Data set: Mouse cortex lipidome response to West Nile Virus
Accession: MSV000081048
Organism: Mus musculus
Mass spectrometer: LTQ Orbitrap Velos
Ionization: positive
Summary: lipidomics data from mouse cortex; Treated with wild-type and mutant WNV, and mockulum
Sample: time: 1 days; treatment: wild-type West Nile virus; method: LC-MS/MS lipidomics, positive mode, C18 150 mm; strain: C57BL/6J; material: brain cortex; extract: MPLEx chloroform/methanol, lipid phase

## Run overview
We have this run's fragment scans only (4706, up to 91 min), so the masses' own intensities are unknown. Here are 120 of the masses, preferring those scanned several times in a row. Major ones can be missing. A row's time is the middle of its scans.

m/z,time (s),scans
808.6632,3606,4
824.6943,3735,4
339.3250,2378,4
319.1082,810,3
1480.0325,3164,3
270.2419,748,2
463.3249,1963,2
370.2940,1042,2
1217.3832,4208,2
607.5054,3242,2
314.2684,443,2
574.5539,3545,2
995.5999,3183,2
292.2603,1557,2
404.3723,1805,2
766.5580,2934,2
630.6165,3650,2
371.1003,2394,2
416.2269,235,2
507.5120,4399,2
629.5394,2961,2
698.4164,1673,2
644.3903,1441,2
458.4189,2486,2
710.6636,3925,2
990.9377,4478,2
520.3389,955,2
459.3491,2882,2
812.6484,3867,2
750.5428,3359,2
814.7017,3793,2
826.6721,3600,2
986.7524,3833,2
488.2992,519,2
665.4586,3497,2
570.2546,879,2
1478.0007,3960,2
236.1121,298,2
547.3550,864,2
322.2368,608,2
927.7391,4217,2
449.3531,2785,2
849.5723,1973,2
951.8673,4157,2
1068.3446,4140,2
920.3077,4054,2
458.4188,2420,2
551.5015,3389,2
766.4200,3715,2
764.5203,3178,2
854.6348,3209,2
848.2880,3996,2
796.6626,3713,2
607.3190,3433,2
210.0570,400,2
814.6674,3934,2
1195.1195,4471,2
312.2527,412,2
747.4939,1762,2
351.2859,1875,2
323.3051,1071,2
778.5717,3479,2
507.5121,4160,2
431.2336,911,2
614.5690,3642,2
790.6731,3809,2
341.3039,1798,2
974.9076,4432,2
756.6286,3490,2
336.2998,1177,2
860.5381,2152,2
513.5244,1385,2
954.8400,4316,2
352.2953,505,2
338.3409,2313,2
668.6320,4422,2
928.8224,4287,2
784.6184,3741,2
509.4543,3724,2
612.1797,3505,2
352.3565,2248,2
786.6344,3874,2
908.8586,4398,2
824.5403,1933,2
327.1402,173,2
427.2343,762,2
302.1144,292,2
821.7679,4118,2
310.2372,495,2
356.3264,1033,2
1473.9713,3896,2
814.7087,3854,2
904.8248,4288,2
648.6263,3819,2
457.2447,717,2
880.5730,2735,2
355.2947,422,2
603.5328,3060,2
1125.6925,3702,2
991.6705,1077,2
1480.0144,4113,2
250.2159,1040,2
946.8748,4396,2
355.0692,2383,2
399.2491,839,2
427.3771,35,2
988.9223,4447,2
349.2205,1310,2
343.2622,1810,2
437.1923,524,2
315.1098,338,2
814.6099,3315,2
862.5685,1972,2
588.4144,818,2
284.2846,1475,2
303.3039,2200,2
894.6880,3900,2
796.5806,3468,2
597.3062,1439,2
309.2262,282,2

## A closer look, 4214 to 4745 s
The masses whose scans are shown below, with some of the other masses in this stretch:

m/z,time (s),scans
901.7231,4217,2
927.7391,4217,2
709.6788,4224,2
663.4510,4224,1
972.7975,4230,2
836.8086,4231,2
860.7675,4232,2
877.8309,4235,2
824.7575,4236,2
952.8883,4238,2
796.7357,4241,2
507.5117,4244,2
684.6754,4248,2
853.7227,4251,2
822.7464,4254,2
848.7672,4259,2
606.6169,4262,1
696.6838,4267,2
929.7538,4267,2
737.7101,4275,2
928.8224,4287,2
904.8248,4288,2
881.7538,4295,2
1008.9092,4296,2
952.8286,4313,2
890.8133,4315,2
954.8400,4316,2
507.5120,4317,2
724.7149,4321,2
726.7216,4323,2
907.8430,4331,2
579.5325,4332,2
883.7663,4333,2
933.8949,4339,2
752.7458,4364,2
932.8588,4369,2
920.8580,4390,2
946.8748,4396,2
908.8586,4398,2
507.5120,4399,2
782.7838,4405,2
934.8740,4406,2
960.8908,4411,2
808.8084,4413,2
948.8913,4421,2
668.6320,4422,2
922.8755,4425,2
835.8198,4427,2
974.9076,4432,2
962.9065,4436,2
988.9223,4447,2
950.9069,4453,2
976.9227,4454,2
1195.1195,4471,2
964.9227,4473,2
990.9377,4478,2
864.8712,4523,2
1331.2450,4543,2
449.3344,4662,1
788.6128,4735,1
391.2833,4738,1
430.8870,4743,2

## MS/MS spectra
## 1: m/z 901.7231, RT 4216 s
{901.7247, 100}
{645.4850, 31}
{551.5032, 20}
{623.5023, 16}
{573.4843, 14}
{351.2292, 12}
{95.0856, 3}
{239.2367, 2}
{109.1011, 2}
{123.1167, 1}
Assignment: Best ion formula, uncertain: C57H98NaO6+.
Peak formulas, by exact mass:
95.0856 = C7H11+
109.1011 = C8H13+
123.1167 = C9H15+
239.2367 = C16H31O+
351.2292 = C22H32NaO2+
551.5032 = C35H67O4+
573.4843 = C35H66NaO4+
645.4850 = C41H66NaO4+
901.7247 = precursor

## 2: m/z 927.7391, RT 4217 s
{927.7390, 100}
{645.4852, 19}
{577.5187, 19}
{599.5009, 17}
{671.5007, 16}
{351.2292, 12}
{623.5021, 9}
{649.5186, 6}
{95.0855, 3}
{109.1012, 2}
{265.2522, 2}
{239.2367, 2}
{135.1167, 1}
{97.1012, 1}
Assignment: Best ion formula, uncertain: C59H100NaO6+.
Peak formulas, by exact mass:
95.0855 = C7H11+
97.1012 = C7H13+
109.1012 = C8H13+
135.1167 = C10H15+
239.2367 = C16H31O+
265.2522 = C18H33O+
351.2292 = C22H32NaO2+
671.5007 = C43H68NaO4+
927.7390 = precursor

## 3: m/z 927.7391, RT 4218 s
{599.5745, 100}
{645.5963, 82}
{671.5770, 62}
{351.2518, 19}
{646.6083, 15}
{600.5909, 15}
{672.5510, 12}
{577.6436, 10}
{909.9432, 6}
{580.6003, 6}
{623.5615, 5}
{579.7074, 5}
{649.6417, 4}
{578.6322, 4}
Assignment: Best ion formula, uncertain: C59H100NaO6+.
Peak formulas, by exact mass:
623.5615 = C39H75O5+
671.5770 = C47H75O2+

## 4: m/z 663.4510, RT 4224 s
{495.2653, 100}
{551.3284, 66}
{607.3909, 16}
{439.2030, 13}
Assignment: Tris(2,4-di-tert-butylphenyl)phosphate, C42H63O4P, [M+H]+, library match (level 2). SMILES CC(C)(C)c1ccc(OP(=O)(Oc2ccc(C(C)(C)C)cc2C(C)(C)C)Oc2ccc(C(C)(C)C)cc2C(C)(C)C)c(C(C)(C)C)c1.
Peak formulas, by exact mass:
439.2030 = C26H32O4P+
495.2653 = C30H40O4P+
551.3284 = C34H48O4P+
607.3909 = C38H56O4P+ (loss of C4H8)

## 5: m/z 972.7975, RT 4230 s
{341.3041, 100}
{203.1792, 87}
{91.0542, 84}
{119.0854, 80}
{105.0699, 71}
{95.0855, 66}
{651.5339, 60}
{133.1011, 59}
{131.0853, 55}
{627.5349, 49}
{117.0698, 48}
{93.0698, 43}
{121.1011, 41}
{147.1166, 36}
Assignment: triacylglycerol; TG 60:10; C63H102O6; [M+NH4]+.
Peak formulas, by exact mass:
91.0542 = C7H7+
93.0698 = C7H9+
95.0855 = C7H11+
105.0699 = C8H9+
117.0698 = C9H9+
119.0854 = C9H11+
121.1011 = C9H13+
131.0853 = C10H11+
133.1011 = C10H13+
147.1166 = C11H15+
203.1792 = C15H23+
341.3041 = C21H41O3+
627.5349 = C41H71O4+
651.5339 = C43H71O4+

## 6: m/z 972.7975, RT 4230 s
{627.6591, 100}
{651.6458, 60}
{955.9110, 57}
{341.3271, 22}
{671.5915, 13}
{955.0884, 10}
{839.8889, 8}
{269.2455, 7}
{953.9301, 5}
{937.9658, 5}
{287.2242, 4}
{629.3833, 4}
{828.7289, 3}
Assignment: Best ion formula, uncertain: C63H106NO6+.

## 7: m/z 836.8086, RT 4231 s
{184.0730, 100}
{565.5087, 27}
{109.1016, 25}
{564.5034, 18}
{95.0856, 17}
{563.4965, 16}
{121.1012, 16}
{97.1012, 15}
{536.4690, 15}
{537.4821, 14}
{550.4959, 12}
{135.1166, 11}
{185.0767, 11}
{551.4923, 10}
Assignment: Low-mass fragments fit 135.1166 C10H15+, 121.1012 C9H13+, 109.1016 C8H13+, 97.1012 C7H13+, 95.0856 C7H11+. No formula scored well. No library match.

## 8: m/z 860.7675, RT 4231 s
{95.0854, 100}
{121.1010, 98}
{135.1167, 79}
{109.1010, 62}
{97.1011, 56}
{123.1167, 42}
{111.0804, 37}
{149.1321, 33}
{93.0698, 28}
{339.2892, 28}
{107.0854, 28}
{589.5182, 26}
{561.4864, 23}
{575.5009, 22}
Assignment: Lipid: TG 51:3 (C54H98O6, [M+NH4]+).
Peak formulas, by exact mass:
93.0698 = C7H9+
95.0854 = C7H11+
97.1011 = C7H13+
107.0854 = C8H11+
109.1010 = C8H13+
111.0804 = C7H11O+
121.1010 = C9H13+
123.1167 = C9H15+
135.1167 = C10H15+
149.1321 = C11H17+
339.2892 = C21H39O3+
561.4864 = C36H65O4+
575.5009 = C37H67O4+
589.5182 = C38H69O4+

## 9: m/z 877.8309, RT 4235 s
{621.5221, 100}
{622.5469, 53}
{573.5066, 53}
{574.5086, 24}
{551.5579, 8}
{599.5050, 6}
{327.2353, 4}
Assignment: Best ion formula, uncertain: C55H109N2O5+. Another ion of the same compound would help confirm this.

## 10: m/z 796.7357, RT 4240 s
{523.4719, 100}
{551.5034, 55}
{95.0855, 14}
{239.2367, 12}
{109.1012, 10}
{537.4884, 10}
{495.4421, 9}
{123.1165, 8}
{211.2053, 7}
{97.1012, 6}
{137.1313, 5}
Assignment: Level 3: TG 46:0 | C49H94O6 | [M+NH4]+.
Peak formulas, by exact mass:
95.0855 = C7H11+
97.1012 = C7H13+
109.1012 = C8H13+
123.1165 = C9H15+
211.2053 = C14H27O+
239.2367 = C16H31O+
495.4421 = C31H59O4+
523.4719 = C33H63O4+
537.4884 = C34H65O4+
551.5034 = C35H67O4+

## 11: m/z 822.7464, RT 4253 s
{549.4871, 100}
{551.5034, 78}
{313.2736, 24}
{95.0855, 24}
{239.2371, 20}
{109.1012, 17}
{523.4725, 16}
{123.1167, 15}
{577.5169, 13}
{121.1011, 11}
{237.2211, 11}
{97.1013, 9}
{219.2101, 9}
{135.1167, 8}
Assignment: Likely formula C51H96O6 ([M+NH4]+, ion C51H100NO6+). Confidence 0.97.
Peak formulas, by exact mass:
95.0855 = C7H11+
97.1013 = C7H13+
109.1012 = C8H13+
121.1011 = C9H13+
123.1167 = C9H15+
135.1167 = C10H15+
219.2101 = C16H27+
237.2211 = C16H29O+
239.2371 = C16H31O+
313.2736 = C19H37O3+
523.4725 = C33H63O4+
549.4871 = C35H65O4+
551.5034 = C35H67O4+
577.5169 = C37H69O4+

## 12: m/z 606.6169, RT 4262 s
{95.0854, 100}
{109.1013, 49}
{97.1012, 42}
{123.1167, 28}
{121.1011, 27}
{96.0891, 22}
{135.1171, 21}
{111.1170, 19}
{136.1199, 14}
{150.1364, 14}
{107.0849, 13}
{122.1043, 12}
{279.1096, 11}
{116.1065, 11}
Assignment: Tentatively the lipid FA 40:2 (C40H76O2, [M+NH4]+). Confidence 0.53.
Peak formulas, by exact mass:
95.0854 = C7H11+
97.1012 = C7H13+
107.0849 = C8H11+
109.1013 = C8H13+
111.1170 = C8H15+
121.1011 = C9H13+
123.1167 = C9H15+
135.1171 = C10H15+

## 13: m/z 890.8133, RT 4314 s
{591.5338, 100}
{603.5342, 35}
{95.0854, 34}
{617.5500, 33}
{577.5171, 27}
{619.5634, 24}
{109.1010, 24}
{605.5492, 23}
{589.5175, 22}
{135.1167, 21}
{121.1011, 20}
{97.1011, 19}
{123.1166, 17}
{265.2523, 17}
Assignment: Level 3: TG 53:2 | C56H104O6 | [M+NH4]+. Only the total of carbons and double bonds is known.
Peak formulas, by exact mass:
95.0854 = C7H11+
97.1011 = C7H13+
109.1010 = C8H13+
121.1011 = C9H13+
123.1166 = C9H15+
135.1167 = C10H15+
265.2523 = C18H33O+
577.5171 = C37H69O4+
589.5175 = C38H69O4+
591.5338 = C38H71O4+
603.5342 = C39H71O4+
605.5492 = C39H73O4+
617.5500 = C40H73O4+
619.5634 = C40H75O4+

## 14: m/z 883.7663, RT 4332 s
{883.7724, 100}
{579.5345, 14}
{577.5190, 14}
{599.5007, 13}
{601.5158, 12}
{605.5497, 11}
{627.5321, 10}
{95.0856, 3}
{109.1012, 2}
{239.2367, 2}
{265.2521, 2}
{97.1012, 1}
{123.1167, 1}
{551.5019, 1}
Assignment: Likely formula C55H104O6 ([M+Na]+, ion C55H104NaO6+). Confidence 0.96. Likely class: Glycerolipids.
Peak formulas, by exact mass:
95.0856 = C7H11+
97.1012 = C7H13+
109.1012 = C8H13+
123.1167 = C9H15+
239.2367 = C16H31O+
265.2521 = C18H33O+
577.5190 = C37H69O4+
599.5007 = C37H68NaO4+
601.5158 = C37H70NaO4+
627.5321 = C39H72NaO4+
883.7724 = precursor

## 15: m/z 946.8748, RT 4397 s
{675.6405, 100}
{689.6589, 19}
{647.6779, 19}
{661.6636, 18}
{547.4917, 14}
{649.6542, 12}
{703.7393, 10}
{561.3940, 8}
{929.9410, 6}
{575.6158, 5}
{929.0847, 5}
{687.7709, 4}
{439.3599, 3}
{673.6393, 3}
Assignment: Best ion formula, uncertain: C60H116NO6+.

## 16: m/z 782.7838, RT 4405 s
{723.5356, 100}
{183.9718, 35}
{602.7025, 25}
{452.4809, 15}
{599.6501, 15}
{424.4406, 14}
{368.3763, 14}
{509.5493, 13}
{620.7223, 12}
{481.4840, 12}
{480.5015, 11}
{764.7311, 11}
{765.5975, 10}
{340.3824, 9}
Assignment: Best ion formula, uncertain: C50H102NO4+. The selected precursor is its M+2 isotope peak.

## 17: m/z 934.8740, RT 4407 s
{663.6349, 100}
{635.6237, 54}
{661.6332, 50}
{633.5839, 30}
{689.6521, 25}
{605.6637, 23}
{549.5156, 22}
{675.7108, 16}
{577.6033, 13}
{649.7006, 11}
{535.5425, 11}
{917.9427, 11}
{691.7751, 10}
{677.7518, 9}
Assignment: [M+NH4]+ of TG 56:1, C59H112O6 (rule-based lipid annotation).
Peak formulas, by exact mass:
535.5425 = C36H71O2+
633.5839 = C41H77O4+
677.7518 = C47H97O+

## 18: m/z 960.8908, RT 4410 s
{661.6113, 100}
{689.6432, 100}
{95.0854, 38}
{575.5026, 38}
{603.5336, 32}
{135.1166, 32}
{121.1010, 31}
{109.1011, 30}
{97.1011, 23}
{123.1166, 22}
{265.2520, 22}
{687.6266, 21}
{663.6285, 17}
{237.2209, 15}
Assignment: [M+NH4]+ of TG 58:2, C61H114O6 (rule-based lipid annotation).
Peak formulas, by exact mass:
95.0854 = C7H11+
97.1011 = C7H13+
109.1011 = C8H13+
121.1010 = C9H13+
123.1166 = C9H15+
135.1166 = C10H15+
237.2209 = C16H29O+
265.2520 = C18H33O+
575.5026 = C37H67O4+
603.5336 = C39H71O4+
661.6113 = C43H81O4+
663.6285 = C43H83O4+
687.6266 = C45H83O4+
689.6432 = C45H85O4+

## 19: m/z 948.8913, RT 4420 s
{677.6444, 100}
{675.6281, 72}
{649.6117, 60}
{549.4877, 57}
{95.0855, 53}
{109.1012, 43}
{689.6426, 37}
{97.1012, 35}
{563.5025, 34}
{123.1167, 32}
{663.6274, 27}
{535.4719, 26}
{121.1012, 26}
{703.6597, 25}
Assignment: Level 3: TG 57:1 | C60H114O6 | [M+NH4]+.
Peak formulas, by exact mass:
95.0855 = C7H11+
97.1012 = C7H13+
109.1012 = C8H13+
121.1012 = C9H13+
123.1167 = C9H15+
535.4719 = C34H63O4+
549.4877 = C35H65O4+
563.5025 = C36H67O4+
649.6117 = C42H81O4+
663.6274 = C43H83O4+
675.6281 = C44H83O4+
677.6444 = C44H85O4+
689.6426 = C45H85O4+
703.6597 = C46H87O4+

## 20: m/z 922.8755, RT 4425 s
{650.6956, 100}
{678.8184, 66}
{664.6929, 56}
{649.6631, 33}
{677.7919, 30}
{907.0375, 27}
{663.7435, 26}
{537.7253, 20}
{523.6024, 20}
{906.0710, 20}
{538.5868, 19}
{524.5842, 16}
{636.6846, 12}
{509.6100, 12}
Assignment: Best ion formula, uncertain: C58H116NO6+.

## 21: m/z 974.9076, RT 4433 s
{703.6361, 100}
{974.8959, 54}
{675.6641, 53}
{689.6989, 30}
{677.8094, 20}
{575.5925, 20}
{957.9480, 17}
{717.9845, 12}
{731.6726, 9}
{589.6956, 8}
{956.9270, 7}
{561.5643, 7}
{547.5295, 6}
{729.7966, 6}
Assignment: Best ion formula, uncertain: C62H120NO6+.

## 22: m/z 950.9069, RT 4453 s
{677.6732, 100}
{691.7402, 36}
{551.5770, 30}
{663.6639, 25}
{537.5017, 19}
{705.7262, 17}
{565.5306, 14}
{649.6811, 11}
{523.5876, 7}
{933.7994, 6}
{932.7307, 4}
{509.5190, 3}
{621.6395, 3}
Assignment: Best ion formula, uncertain: C60H120NO6+.

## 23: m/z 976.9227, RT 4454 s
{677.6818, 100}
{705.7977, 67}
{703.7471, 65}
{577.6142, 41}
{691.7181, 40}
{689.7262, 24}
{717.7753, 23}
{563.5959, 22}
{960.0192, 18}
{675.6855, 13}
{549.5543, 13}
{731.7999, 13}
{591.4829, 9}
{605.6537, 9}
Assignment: Best ion formula, uncertain: C62H122NO6+.

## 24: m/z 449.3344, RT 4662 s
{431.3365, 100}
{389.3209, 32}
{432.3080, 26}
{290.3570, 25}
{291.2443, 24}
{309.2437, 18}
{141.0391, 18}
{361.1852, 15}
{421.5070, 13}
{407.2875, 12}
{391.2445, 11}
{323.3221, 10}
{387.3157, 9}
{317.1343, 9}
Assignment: Precursor loses NH3 to 432.3080, C3H6 to 407.2875. No formula scored well. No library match.

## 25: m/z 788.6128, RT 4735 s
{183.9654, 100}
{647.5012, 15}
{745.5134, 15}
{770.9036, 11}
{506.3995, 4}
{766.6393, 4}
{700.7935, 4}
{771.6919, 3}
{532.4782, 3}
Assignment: Best ion formula, uncertain: C44H87NO8P+. A better scan would help confirm this.

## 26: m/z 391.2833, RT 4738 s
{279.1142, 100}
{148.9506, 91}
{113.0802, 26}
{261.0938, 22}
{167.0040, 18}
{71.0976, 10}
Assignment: Best ion formula, uncertain: C24H39O4+. A better scan would help confirm this. Some main peaks are unassigned, so the spectrum may be mixed.

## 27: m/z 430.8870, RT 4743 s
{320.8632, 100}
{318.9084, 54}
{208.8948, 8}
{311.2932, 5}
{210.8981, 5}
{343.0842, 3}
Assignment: Reads as inorganic or metal-containing ion. Confidence 0.80.

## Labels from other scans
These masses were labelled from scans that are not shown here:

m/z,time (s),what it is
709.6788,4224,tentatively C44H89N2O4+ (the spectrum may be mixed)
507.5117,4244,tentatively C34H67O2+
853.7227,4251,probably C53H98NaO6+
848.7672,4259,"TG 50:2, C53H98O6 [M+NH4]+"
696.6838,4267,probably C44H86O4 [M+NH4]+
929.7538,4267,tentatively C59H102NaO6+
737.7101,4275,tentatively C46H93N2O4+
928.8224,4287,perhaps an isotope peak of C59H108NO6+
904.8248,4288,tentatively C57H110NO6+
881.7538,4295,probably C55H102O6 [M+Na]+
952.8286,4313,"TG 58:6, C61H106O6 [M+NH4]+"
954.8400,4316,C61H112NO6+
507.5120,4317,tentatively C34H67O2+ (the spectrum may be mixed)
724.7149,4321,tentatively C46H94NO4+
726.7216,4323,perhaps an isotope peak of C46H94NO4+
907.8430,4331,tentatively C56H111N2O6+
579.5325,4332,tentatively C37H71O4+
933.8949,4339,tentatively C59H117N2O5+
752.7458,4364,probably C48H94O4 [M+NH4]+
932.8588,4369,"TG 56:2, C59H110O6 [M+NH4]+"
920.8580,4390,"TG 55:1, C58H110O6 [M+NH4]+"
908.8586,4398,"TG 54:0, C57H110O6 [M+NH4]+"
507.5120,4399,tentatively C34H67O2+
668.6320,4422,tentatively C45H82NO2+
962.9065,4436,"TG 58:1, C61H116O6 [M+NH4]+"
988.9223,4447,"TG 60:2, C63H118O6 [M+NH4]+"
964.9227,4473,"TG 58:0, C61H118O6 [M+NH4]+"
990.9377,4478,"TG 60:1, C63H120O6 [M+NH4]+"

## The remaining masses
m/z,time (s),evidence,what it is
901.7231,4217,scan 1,tentatively C57H98NaO6+
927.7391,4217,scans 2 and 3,tentatively C59H100NaO6+
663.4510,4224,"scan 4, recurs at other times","putatively Tris(2,4-di-tert-butylphenyl)phosphate, C42H63O4P [M+H]+, usually a lab contaminant (perhaps background, or a peak's tail)"
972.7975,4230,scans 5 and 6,"TG 60:10, C63H102O6 [M+NH4]+"
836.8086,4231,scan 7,unassigned
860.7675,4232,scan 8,"TG 51:3, C54H98O6 [M+NH4]+"
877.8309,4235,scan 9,tentatively C55H109N2O5+
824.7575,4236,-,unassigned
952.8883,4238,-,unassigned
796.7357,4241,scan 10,"TG 46:0, C49H94O6 [M+NH4]+"
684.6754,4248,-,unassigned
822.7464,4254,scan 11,probably C51H96O6 [M+NH4]+
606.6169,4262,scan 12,"tentatively FA 40:2, C40H76O2 [M+NH4]+"
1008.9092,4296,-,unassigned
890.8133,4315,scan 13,"TG 53:2, C56H104O6 [M+NH4]+"
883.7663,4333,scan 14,probably C55H104O6 [M+Na]+
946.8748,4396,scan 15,tentatively C60H116NO6+
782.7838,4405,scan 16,perhaps an isotope peak of C50H102NO4+
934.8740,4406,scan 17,"TG 56:1, C59H112O6 [M+NH4]+"
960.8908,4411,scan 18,"TG 58:2, C61H114O6 [M+NH4]+"
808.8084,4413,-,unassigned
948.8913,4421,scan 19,"TG 57:1, C60H114O6 [M+NH4]+"
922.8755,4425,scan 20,tentatively C58H116NO6+
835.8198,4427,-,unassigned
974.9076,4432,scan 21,tentatively C62H120NO6+
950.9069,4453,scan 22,tentatively C60H120NO6+
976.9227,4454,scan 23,tentatively C62H122NO6+
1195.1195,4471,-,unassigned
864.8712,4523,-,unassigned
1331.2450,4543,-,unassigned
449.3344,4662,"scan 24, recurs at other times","unassigned (perhaps background, or a peak's tail)"
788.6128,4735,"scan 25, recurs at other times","tentatively C44H87NO8P+ (perhaps background, or a peak's tail)"
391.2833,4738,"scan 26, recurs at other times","tentatively C24H39O4+ (the spectrum may be mixed) (perhaps background, or a peak's tail)"
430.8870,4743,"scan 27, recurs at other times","probably an inorganic or metal-containing ion (perhaps background, or a peak's tail)"